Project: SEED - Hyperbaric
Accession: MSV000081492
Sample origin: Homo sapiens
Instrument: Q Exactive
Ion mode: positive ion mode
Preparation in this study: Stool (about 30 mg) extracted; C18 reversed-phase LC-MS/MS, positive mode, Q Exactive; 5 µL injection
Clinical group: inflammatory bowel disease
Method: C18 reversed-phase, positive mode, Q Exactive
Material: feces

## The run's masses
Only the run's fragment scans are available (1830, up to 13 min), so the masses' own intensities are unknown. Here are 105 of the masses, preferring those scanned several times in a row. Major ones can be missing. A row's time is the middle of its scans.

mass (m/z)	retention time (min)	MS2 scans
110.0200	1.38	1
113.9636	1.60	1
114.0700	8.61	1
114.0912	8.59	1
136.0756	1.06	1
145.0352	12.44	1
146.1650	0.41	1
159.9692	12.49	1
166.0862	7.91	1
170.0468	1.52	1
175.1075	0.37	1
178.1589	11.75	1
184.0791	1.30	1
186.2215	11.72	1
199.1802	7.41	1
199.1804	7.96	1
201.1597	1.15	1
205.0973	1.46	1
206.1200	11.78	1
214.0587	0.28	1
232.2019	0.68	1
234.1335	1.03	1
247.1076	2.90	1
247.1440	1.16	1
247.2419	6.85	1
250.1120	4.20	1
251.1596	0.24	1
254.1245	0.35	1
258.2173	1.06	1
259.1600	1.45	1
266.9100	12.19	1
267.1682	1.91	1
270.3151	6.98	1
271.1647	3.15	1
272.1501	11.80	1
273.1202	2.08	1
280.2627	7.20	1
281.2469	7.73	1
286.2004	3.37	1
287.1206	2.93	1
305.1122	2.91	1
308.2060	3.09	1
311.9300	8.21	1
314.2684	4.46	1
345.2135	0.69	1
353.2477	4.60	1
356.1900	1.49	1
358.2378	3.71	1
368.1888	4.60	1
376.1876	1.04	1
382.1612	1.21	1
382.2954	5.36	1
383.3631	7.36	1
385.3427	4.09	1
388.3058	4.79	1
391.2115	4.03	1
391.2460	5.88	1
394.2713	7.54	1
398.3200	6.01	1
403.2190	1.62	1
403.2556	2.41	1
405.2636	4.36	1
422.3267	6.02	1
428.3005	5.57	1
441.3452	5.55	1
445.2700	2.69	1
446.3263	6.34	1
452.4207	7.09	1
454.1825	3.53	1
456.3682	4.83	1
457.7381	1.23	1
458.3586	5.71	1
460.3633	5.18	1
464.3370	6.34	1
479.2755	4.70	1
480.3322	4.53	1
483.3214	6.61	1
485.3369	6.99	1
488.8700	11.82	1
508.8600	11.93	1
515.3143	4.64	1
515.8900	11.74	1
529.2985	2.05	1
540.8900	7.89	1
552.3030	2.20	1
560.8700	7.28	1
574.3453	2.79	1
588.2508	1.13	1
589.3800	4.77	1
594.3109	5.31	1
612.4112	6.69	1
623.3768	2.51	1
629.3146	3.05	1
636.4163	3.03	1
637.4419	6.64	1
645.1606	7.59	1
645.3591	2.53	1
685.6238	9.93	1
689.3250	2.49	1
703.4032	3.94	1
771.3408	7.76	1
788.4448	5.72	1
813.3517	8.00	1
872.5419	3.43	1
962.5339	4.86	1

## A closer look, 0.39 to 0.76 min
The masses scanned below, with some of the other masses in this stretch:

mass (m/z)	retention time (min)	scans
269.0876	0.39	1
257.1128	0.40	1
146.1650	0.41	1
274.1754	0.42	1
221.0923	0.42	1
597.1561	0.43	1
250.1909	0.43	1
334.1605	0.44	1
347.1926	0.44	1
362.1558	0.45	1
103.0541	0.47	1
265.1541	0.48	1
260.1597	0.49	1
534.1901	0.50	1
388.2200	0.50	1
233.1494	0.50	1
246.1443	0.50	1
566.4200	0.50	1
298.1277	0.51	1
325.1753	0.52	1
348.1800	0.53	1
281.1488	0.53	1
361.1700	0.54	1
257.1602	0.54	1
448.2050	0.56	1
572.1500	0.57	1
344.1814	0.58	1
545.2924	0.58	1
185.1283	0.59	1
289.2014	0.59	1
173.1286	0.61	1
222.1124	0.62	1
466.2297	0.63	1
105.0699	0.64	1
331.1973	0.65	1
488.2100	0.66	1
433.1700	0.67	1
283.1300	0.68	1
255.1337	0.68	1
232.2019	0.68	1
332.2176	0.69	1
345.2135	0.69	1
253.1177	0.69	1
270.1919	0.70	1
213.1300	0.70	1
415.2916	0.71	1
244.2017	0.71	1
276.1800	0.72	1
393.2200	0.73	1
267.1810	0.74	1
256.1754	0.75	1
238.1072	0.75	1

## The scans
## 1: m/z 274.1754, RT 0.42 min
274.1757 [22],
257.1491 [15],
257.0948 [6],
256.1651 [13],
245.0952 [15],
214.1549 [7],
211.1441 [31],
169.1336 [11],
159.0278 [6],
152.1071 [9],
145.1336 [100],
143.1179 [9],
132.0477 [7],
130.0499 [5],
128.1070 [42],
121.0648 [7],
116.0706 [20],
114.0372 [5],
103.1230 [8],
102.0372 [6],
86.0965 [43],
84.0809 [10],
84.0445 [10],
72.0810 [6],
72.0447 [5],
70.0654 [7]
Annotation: Likely formula C12H23N3O4 ([M+H]+, ion C12H24N3O4+). Class: Carboxylic acids and derivatives.
Peak formulas, by exact mass:
274.1757: C12H24N3O4+ precursor
257.1491: C12H21N2O4+ (loss of NH3)
256.1651: C12H22N3O3+ (loss of H2O)
214.1549: C10H20N3O2+ (loss of C2H4O2)
211.1441: C11H19N2O2+ (loss of CH5NO2)
169.1336: C9H17N2O+ (loss of C3H7NO3)
152.1071: C9H14NO+ (loss of C3H10N2O3)
145.1336: C7H17N2O+ (loss of C5H7NO3)
143.1179: C7H15N2O+ (loss of C5H9NO3)
130.0499: C5H8NO3+ (loss of C7H16N2O)
128.1070: C7H14NO+ (loss of C5H10N2O3)
121.0648: C8H9O+
116.0706: C5H10NO2+ (loss of C7H14N2O2)
103.1230: C5H15N2+ (loss of C7H9NO4)
86.0965: C5H12N+ (loss of C7H12N2O4)
84.0809: C5H10N+ (loss of C7H14N2O4)
84.0445: C4H6NO+ (loss of C8H18N2O3)
72.0810: C4H10N+
72.0447: C3H6NO+
70.0654: C4H8N+
Ranked candidates for C12H23N3O4 [M+H]+:
CC(=O)NCCCCCNC(=O)CCC(N)C(=O)O (in silico) 0.17
something else 0.83

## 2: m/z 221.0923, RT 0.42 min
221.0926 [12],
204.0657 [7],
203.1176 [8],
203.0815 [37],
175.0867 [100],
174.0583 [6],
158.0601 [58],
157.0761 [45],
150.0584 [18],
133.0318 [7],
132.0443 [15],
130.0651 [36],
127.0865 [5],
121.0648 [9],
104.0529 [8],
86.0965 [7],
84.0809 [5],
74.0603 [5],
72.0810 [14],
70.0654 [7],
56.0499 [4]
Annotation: Likely formula C11H12N2O3 ([M+H]+, ion C11H13N2O3+).
Peak formulas, by exact mass:
221.0926: C11H13N2O3+ precursor
204.0657: C11H10NO3+ (loss of NH3)
203.0815: C11H11N2O2+ (loss of H2O)
175.0867: C10H11N2O+ (loss of CH2O2)
158.0601: C10H8NO+ (loss of CH5NO2)
157.0761: C10H9N2+ (loss of CH2O2 + H2O)
132.0443: C8H6NO+ (loss of C3H7NO2)
130.0651: C9H8N+ (loss of C2H5NO3)
121.0648: C8H9O+ (loss of C3H4N2O2)
84.0809: C5H10N+ (loss of C6H3NO3)
74.0603: C3H8NO+ (loss of C8H5NO2)
70.0654: C4H8N+ (loss of C7H5NO3)
56.0499: C3H6N+ (loss of C8H7NO3)
Ranked candidates for C11H12N2O3 [M+H]+:
Oxindolylalanine, NC(CC1C(=O)Nc2ccccc21)C(=O)O 0.38
2-amino-3-(3-hydroxyindol-3-yl)propanoic acid, NC(CC1(O)C=Nc2ccccc21)C(=O)O 0.06
O=CC1CC2(O)c3ccccc3NC2(O)N1 0.04
something else 0.52

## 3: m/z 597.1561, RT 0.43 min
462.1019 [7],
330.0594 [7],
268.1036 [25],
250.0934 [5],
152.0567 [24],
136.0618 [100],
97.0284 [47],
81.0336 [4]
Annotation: [M+H]+ of C20H25N10O10P; a weak lead is Nc1ncnc2c1ncn2C1OC(COP(=O)(O)OC2C(CO)OC(n3cnc4c(N)ncnc43)C2O)C(O)C1O or something close to it.
Peak formulas, by exact mass:
152.0567: C5H6N5O+
136.0618: C5H6N5+
97.0284: C5H5O2+
81.0336: C5H5O+
Ranked candidates for C20H25N10O10P [M+H]+:
Nc1ncnc2c1ncn2C1OC(COP(=O)(O)OC2C(CO)OC(n3cnc4c(N)ncnc43)C2O)C(O)C1O 0.32
Nc1ncnc2c1ncn2C1OC(COP(=O)(O)OC2C(O)C(CO)OC2n2cnc3c(N)ncnc32)C(O)C1O 0.10
Nc1ncnc2c1ncn2C1OC(COP(=O)(O)OCC2OC(n3cnc4c(N)ncnc43)C(O)C2O)C(O)C1O 0.04
COC1OC(n2cnc3c(N)ncnc32)C(O)C1OP(=O)(O)OCC1OC(n2cnc3c(N)ncnc32)C(O)C1O 0.04
something else 0.50

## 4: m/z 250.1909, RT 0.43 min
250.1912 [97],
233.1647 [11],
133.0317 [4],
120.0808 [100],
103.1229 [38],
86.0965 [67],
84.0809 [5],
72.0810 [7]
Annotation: Likely formula C14H23N3O ([M+H]+, ion C14H24N3O+). Class: Carboxylic acids and derivatives.
Peak formulas, by exact mass:
250.1912: C14H24N3O+ precursor
233.1647: C14H21N2O+ (loss of NH3)
120.0808: C8H10N+ (loss of C6H14N2O)
103.1229: C5H15N2+ (loss of C9H9NO)
86.0965: C5H12N+ (loss of C9H12N2O)
84.0809: C5H10N+ (loss of C9H14N2O)
72.0810: C4H10N+ (loss of C10H14N2O)
Ranked candidates for C14H23N3O [M+H]+:
2-amino-N-(5-aminopentyl)-3-phenylpropanamide, NCCCCCNC(=O)C(N)Cc1ccccc1 (in silico) 0.22
something else 0.78

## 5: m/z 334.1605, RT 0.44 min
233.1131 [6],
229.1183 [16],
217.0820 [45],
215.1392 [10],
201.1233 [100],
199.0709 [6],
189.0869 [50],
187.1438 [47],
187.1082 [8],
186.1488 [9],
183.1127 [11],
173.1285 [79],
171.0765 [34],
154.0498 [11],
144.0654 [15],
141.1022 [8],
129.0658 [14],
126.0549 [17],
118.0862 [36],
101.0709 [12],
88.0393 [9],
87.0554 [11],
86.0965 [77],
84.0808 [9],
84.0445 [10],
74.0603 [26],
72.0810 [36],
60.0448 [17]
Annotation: Likely formula C13H23N3O7 ([M+H]+, ion C13H24N3O7+).
Peak formulas, by exact mass:
233.1131: C9H17N2O5+ (loss of C4H7NO2)
229.1183: C10H17N2O4+ (loss of C3H7NO3)
217.0820: C8H13N2O5+ (loss of C5H11NO2)
215.1392: C10H19N2O3+ (loss of C3H5NO4)
201.1233: C9H17N2O3+ (loss of C4H7NO4)
199.0709: C8H11N2O4+ (loss of C5H13NO3)
189.0869: C7H13N2O4+ (loss of C6H11NO3)
187.1438: C9H19N2O2+ (loss of C4H5NO5)
187.1082: C8H15N2O3+ (loss of C5H9NO4)
186.1488: C10H20NO2+ (loss of C3H4N2O5)
183.1127: C9H15N2O2+ (loss of C4H9NO5)
173.1285: C8H17N2O2+ (loss of C5H7NO5)
171.0765: C7H11N2O3+ (loss of C6H13NO4)
154.0498: C7H8NO3+ (loss of C6H16N2O4)
144.0654: C6H10NO3+ (loss of C7H14N2O4)
141.1022: C7H13N2O+ (loss of C6H11NO6)
129.0658: C5H9N2O2+
126.0549: C6H8NO2+
118.0862: C5H12NO2+
101.0709: C4H9N2O+
88.0393: C3H6NO2+
87.0554: C3H7N2O+
86.0965: C5H12N+
84.0808: C5H10N+
84.0445: C4H6NO+
74.0603: C3H8NO+
72.0810: C4H10N+
60.0448: C2H6NO+

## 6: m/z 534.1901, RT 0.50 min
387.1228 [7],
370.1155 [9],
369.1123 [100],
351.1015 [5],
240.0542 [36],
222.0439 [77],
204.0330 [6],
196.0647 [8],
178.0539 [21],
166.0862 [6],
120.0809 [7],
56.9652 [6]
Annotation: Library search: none. Formula candidates: C25H32N3O8S+, score 0.22. By mass alone: 120.0809 C8H10N+.

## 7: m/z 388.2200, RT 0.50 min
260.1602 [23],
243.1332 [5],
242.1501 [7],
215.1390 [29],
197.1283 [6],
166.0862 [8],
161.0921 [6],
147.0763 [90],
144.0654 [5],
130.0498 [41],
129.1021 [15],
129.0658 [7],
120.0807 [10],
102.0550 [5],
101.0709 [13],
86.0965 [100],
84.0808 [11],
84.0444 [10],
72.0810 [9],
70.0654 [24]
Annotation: [M+H]+ of C16H29N5O6; a weak lead is Gln-Leu-Gln, CC(C)CC(NC(=O)C(N)CCC(N)=O)C(=O)NC(CCC(N)=O)C(=O)O or something close to it. Class: Polypeptides.
Peak formulas, by exact mass:
260.1602: C11H22N3O4+ (loss of C5H8N2O2)
243.1332: C11H19N2O4+ (loss of C5H11N3O2)
242.1501: C11H20N3O3+ (loss of C5H10N2O3)
215.1390: C10H19N2O3+ (loss of C6H11N3O3)
197.1283: C10H17N2O2+ (loss of C6H13N3O4)
166.0862: C9H12NO2+
161.0921: C6H13N2O3+
147.0763: C5H11N2O3+
144.0654: C6H10NO3+
130.0498: C5H8NO3+
129.1021: C6H13N2O+
129.0658: C5H9N2O2+
120.0807: C8H10N+
102.0550: C4H8NO2+
101.0709: C4H9N2O+
86.0965: C5H12N+
84.0808: C5H10N+
84.0444: C4H6NO+
72.0810: C4H10N+
70.0654: C4H8N+
Ranked candidates for C16H29N5O6 [M+H]+:
Gln-Leu-Gln, CC(C)CC(NC(=O)C(N)CCC(N)=O)C(=O)NC(CCC(N)=O)C(=O)O 0.14
something else 0.86

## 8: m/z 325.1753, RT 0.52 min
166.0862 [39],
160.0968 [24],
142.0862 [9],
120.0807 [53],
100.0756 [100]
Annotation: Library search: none. Formula candidates: C16H25N2O5+, score 0.87. The first would be C16H24N2O5 as [M+H]+. Under C16H25N2O5+: peaks explained: 166.0862 C9H12NO2+, 160.0968 C7H14NO3+, 142.0862 C7H12NO2+, 120.0807 C8H10N+, 100.0756 C5H10NO+.

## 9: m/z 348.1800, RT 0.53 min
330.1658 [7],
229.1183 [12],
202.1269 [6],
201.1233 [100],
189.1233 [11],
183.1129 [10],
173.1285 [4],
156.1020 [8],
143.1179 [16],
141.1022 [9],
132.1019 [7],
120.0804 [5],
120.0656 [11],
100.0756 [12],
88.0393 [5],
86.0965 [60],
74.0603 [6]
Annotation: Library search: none. No formula scored well. By mass alone: 156.1020 C8H14NO2+, 143.1179 C7H15N2O+, 141.1022 C7H13N2O+, 132.1019 C6H14NO2+, 120.0804 C8H10N+, 120.0656 C4H10NO3+, 100.0756 C5H10NO+, 86.0965 C5H12N+, 74.0603 C3H8NO+.

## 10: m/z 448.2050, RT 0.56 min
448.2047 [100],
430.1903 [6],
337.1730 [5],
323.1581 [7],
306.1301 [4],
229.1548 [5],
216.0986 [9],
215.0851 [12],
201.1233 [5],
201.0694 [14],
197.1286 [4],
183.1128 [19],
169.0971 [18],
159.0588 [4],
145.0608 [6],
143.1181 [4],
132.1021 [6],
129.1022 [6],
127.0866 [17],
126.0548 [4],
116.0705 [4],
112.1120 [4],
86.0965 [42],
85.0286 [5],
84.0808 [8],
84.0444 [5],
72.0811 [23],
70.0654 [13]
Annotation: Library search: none. Formula candidates: C20H31N3NaO7+, score 0.17. By mass alone: 169.0971 C8H13N2O2+, 145.0608 C5H9N2O3+, 143.1181 C7H15N2O+, 132.1021 C6H14NO2+, 129.1022 C6H13N2O+, 127.0866 C6H11N2O+, 126.0548 C6H8NO2+, 116.0705 C5H10NO2+, 112.1120 C7H14N+, 86.0965 C5H12N+, 85.0286 C4H5O2+, 84.0808 C5H10N+, 84.0444 C4H6NO+, 72.0811 C4H10N+, 70.0654 C4H8N+.

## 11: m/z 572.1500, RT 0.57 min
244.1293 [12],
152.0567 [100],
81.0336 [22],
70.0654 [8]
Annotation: [M+H]+ of C20H26N7O11P; a weak lead is Cc1cn(C2CC(O)C(COP(=O)(O)OC3CC(n4cnc5c(=O)[nH]c(N)nc54)OC3CO)O2)c(=O)[nH]c1=O or something close to it. Class: Pyrimidine nucleotides.
Peak formulas, by exact mass:
244.1293: C10H18N3O4+
152.0567: C5H6N5O+
81.0336: C5H5O+
70.0654: C4H8N+
Ranked candidates for C20H26N7O11P [M+H]+:
Cc1cn(C2CC(O)C(COP(=O)(O)OC3CC(n4cnc5c(=O)[nH]c(N)nc54)OC3CO)O2)c(=O)[nH]c1=O 0.14
Cc1cn(C2CC(OP(=O)(O)OCC3OC(n4cnc5c(=O)[nH]c(N)nc54)CC3O)C(CO)O2)c(=O)[nH]c1=O 0.13
something else 0.73

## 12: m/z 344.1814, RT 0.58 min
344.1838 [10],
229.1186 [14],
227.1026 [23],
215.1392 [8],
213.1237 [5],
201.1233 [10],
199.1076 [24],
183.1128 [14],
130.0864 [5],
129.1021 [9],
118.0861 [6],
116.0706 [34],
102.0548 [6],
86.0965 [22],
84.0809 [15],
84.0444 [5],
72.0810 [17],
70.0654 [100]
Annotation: Likely Pro-Glu-Val, CC(C)C(NC(=O)C(CCC(=O)O)NC(=O)C1CCCN1)C(=O)O or a close isomer (C15H25N3O6, [M+H]+).
Peak formulas, by exact mass:
344.1838: C15H26N3O6+ precursor
229.1186: C10H17N2O4+ (loss of C5H9NO2)
227.1026: C10H15N2O4+ (loss of C5H11NO2)
215.1392: C10H19N2O3+ (loss of C5H7NO3)
213.1237: C10H17N2O3+ (loss of C5H9NO3)
201.1233: C9H17N2O3+ (loss of C6H9NO3)
199.1076: C9H15N2O3+ (loss of C6H11NO3)
183.1128: C9H15N2O2+ (loss of C6H11NO4)
130.0864: C6H12NO2+
129.1021: C6H13N2O+
118.0861: C5H12NO2+
116.0706: C5H10NO2+
102.0548: C4H8NO2+
86.0965: C5H12N+
84.0809: C5H10N+
84.0444: C4H6NO+
72.0810: C4H10N+
70.0654: C4H8N+

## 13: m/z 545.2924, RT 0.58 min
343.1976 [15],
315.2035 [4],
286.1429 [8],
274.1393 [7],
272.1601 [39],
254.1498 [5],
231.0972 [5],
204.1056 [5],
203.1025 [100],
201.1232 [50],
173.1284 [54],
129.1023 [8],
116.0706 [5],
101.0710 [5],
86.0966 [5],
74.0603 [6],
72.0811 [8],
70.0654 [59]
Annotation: Likely formula C23H40N6O9 ([M+H]+, ion C23H41N6O9+).
Peak formulas, by exact mass:
315.2035: C14H27N4O4+
274.1393: C11H20N3O5+
272.1601: C12H22N3O4+
254.1498: C12H20N3O3+
231.0972: C9H15N2O5+
203.1025: C8H15N2O4+
201.1232: C9H17N2O3+
173.1284: C8H17N2O2+
129.1023: C6H13N2O+
116.0706: C5H10NO2+
101.0710: C4H9N2O+
86.0966: C5H12N+
74.0603: C3H8NO+
72.0811: C4H10N+
70.0654: C4H8N+
Ranked candidates for C23H40N6O9 [M+H]+:
CC(NC(=O)C(NC(=O)C(N)C(C)O)C(C)C)C(=O)NC(C)C(=O)N1CCCC1C(=O)NC(CO)C(=O)O 0.46
something else 0.54

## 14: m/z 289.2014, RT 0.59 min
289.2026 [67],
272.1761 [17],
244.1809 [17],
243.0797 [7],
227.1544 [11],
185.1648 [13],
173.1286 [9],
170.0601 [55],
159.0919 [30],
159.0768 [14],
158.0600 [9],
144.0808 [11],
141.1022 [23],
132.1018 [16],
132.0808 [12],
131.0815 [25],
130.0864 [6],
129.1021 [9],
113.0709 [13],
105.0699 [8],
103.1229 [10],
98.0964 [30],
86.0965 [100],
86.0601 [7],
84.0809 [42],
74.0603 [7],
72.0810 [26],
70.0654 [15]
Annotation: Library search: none. Formula candidates: C16H25N4O+, score 0.60. The first would be C16H24N4O as [M+H]+. Under C16H25N4O+: fragment formulas: 272.1761 C16H22N3O+, 244.1809 C15H22N3+, 227.1544 C15H19N2+, 185.1648 C10H21N2O+, 159.0919 C10H11N2+, 158.0600 C10H8NO+, 144.0808 C10H10N+, 141.1022 C7H13N2O+, 132.0808 C9H10N+, 129.1021 C6H13N2O+, 113.0709 C5H9N2O+, 105.0699 C8H9+, 103.1229 C5H15N2+, 98.0964 C6H12N+, 86.0965 C5H12N+, 86.0601 C4H8NO+, 84.0809 C5H10N+, 74.0603 C3H8NO+, 72.0810 C4H10N+, 70.0654 C4H8N+. Precursor loses NH3 to 272.1761, CH3NO to 244.1809.

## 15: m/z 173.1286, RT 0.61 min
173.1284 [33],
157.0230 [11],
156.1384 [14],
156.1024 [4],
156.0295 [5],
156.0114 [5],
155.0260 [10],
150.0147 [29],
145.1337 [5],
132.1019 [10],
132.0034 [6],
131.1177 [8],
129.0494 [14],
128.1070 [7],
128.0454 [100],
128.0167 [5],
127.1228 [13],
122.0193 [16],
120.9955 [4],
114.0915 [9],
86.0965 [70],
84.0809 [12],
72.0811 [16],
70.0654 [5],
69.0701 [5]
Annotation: Likely formula C8H16N2O2 ([M+H]+, ion C8H17N2O2+). Some main peaks are unassigned, so the spectrum may be mixed.

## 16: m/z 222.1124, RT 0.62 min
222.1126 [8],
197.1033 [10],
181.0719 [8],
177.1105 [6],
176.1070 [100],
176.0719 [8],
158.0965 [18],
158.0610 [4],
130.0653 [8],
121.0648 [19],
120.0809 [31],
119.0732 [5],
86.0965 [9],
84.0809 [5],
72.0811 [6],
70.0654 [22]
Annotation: Likely formula C12H15NO3 ([M+H]+, ion C12H16NO3+). A better scan would help confirm this.
Peak formulas, by exact mass:
222.1126: C12H16NO3+ precursor
176.1070: C11H14NO+ (loss of CH2O2)
158.0965: C11H12N+ (loss of CH2O2 + H2O)
158.0610: C10H8NO+
130.0653: C9H8N+ (loss of C3H8O3)
121.0648: C8H9O+ (loss of C4H7NO2)
120.0809: C8H10N+ (loss of C4H6O3)
86.0965: C5H12N+ (loss of C7H4O3)
84.0809: C5H10N+ (loss of C7H6O3)
72.0811: C4H10N+ (loss of C8H6O3)
70.0654: C4H8N+ (loss of C8H8O3)
Ranked candidates for C12H15NO3 [M+H]+:
3-phenyl-2-(propanoylamino)propanoic acid, CCC(=O)NC(Cc1ccccc1)C(=O)O 0.07
2-(2-oxopropylamino)-3-phenylpropanoic acid, CC(=O)CNC(Cc1ccccc1)C(=O)O 0.04
something else 0.89

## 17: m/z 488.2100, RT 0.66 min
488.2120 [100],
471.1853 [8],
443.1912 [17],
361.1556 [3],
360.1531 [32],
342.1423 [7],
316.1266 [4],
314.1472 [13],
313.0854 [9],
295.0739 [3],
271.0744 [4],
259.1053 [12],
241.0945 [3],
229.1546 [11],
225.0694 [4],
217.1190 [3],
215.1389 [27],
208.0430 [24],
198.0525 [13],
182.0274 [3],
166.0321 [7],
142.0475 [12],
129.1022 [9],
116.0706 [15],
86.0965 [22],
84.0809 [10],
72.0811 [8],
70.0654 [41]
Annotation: Likely formula C21H31N5O7 ([M+Na]+, ion C21H31N5NaO7+). Class: Polypeptides. This ion alone may not settle the call.
Peak formulas, by exact mass:
488.2120: C21H31N5NaO7+ precursor
471.1853: C21H28N4NaO7+ (loss of NH3)
443.1912: C20H28N4NaO6+ (loss of CH3NO)
360.1531: C16H23N3NaO5+ (loss of C5H8N2O2)
259.1053: C12H16N2NaO3+
241.0945: C12H14N2NaO2+
229.1546: C11H21N2O3+
217.1190: C9H17N2O4+
215.1389: C10H19N2O3+
208.0430: C4H11NNaO7+
198.0525: C10H9NNaO2+
142.0475: C4H9NNaO3+
129.1022: C6H13N2O+
116.0706: C5H10NO2+
86.0965: C5H12N+
84.0809: C5H10N+
72.0811: C4H10N+
70.0654: C4H8N+

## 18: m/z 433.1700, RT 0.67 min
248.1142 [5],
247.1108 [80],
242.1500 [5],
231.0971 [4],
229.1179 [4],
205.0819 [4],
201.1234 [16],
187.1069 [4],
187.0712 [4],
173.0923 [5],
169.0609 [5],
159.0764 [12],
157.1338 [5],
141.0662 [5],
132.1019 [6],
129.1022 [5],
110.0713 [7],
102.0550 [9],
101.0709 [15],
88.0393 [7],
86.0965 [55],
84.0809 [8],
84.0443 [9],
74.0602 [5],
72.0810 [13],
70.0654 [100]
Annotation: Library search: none. No formula scored well. By mass alone: 159.0764 C6H11N2O3+, 132.1019 C6H14NO2+, 110.0713 C5H8N3+, 102.0550 C4H8NO2+, 101.0709 C4H9N2O+, 88.0393 C3H6NO2+, 86.0965 C5H12N+, 84.0809 C5H10N+, 84.0443 C4H6NO+, 74.0602 C3H8NO+, 72.0810 C4H10N+, 70.0654 C4H8N+.

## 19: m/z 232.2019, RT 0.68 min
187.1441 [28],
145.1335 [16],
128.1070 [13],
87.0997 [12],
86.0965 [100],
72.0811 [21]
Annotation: Likely formula C11H22N2O2 ([M+NH4]+, ion C11H26N3O2+). Class: Carboxylic acids and derivatives.
Peak formulas, by exact mass:
187.1441: C9H19N2O2+ (loss of C2H7N)
145.1335: C7H17N2O+ (loss of C4H9NO)
128.1070: C7H14NO+ (loss of C4H12N2O)
86.0965: C5H12N+ (loss of C6H14N2O2)
72.0811: C4H10N+ (loss of C7H16N2O2)

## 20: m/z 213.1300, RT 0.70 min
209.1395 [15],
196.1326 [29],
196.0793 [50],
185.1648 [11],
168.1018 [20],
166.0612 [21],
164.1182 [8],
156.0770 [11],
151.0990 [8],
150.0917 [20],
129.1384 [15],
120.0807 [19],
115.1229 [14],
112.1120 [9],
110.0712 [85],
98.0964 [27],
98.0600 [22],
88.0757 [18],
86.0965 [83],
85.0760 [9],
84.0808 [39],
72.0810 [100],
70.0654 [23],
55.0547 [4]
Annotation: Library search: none. No formula scored well.

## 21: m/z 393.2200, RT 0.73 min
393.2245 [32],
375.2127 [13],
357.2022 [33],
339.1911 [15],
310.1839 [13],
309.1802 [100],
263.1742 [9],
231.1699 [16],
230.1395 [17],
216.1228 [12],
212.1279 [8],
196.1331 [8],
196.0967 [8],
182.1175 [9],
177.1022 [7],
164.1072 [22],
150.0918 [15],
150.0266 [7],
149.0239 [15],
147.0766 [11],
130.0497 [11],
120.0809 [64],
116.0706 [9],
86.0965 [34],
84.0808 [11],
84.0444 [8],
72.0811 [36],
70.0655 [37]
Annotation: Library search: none. No formula scored well. By mass alone: 164.1072 C10H14NO+, 150.0918 C9H12NO+, 147.0766 C5H11N2O3+, 130.0497 C5H8NO3+, 120.0809 C8H10N+, 116.0706 C5H10NO2+, 86.0965 C5H12N+, 84.0808 C5H10N+, 84.0444 C4H6NO+, 72.0811 C4H10N+, 70.0655 C4H8N+.

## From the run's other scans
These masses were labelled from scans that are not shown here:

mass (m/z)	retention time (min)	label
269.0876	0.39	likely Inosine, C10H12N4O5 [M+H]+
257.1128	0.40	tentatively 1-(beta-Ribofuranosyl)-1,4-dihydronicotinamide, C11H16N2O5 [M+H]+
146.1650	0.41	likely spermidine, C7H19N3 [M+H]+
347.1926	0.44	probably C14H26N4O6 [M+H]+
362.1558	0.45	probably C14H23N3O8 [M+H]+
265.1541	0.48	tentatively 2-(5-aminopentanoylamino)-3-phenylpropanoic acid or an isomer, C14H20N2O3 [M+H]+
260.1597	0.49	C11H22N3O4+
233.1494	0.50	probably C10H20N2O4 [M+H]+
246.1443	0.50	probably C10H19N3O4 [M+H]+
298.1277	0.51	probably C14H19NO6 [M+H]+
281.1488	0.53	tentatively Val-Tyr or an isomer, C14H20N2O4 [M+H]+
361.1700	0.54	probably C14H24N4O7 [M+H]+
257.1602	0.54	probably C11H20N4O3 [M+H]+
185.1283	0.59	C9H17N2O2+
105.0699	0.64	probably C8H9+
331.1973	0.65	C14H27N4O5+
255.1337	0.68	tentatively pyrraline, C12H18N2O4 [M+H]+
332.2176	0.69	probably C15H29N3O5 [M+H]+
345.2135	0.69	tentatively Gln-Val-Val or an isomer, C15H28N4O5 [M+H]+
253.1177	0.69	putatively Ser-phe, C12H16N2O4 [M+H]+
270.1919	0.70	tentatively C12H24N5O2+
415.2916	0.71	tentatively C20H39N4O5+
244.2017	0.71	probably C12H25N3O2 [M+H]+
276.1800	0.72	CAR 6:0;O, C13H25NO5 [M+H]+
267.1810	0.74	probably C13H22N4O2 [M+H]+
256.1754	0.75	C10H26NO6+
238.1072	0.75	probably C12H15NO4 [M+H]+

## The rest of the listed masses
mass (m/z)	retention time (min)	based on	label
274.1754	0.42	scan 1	probably C12H23N3O4 [M+H]+
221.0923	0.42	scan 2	probably C11H12N2O3 [M+H]+
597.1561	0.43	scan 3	tentatively Nc1ncnc2c1ncn2C1OC(COP(=O)(O)OC2C(CO)OC(n3cnc4c(N)ncnc43)C2O)C(O)C1O or an isomer, C20H25N10O10P [M+H]+
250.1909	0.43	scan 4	probably C14H23N3O [M+H]+
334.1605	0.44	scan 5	probably C13H23N3O7 [M+H]+
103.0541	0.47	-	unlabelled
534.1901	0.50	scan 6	unlabelled
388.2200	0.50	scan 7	tentatively Gln-Leu-Gln or an isomer, C16H29N5O6 [M+H]+
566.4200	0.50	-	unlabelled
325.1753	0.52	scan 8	unlabelled
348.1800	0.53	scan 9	unlabelled
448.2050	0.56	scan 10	unlabelled
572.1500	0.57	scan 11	tentatively Cc1cn(C2CC(O)C(COP(=O)(O)OC3CC(n4cnc5c(=O)[nH]c(N)nc54)OC3CO)O2)c(=O)[nH]c1=O or an isomer, C20H26N7O11P [M+H]+
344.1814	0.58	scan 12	likely Pro-Glu-Val or an isomer, C15H25N3O6 [M+H]+
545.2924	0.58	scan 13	probably C23H40N6O9 [M+H]+
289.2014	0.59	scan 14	unlabelled
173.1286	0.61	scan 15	probably C8H16N2O2 [M+H]+ (the spectrum may be mixed)
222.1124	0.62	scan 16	probably C12H15NO3 [M+H]+
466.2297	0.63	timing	probably [M+H]+ of the molecule that gives 488.2100 (C21H31N5O7)
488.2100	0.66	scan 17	probably C21H31N5O7 [M+Na]+
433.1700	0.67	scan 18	unlabelled
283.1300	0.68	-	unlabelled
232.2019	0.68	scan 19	probably C11H22N2O2 [M+NH4]+
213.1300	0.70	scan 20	unlabelled
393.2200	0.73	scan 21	unlabelled

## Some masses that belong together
- At 0.66 min, 2 masses probably come from one molecule, C21H31N5O7: 488.2100 [M+Na]+ and 466.2297 [M+H]+.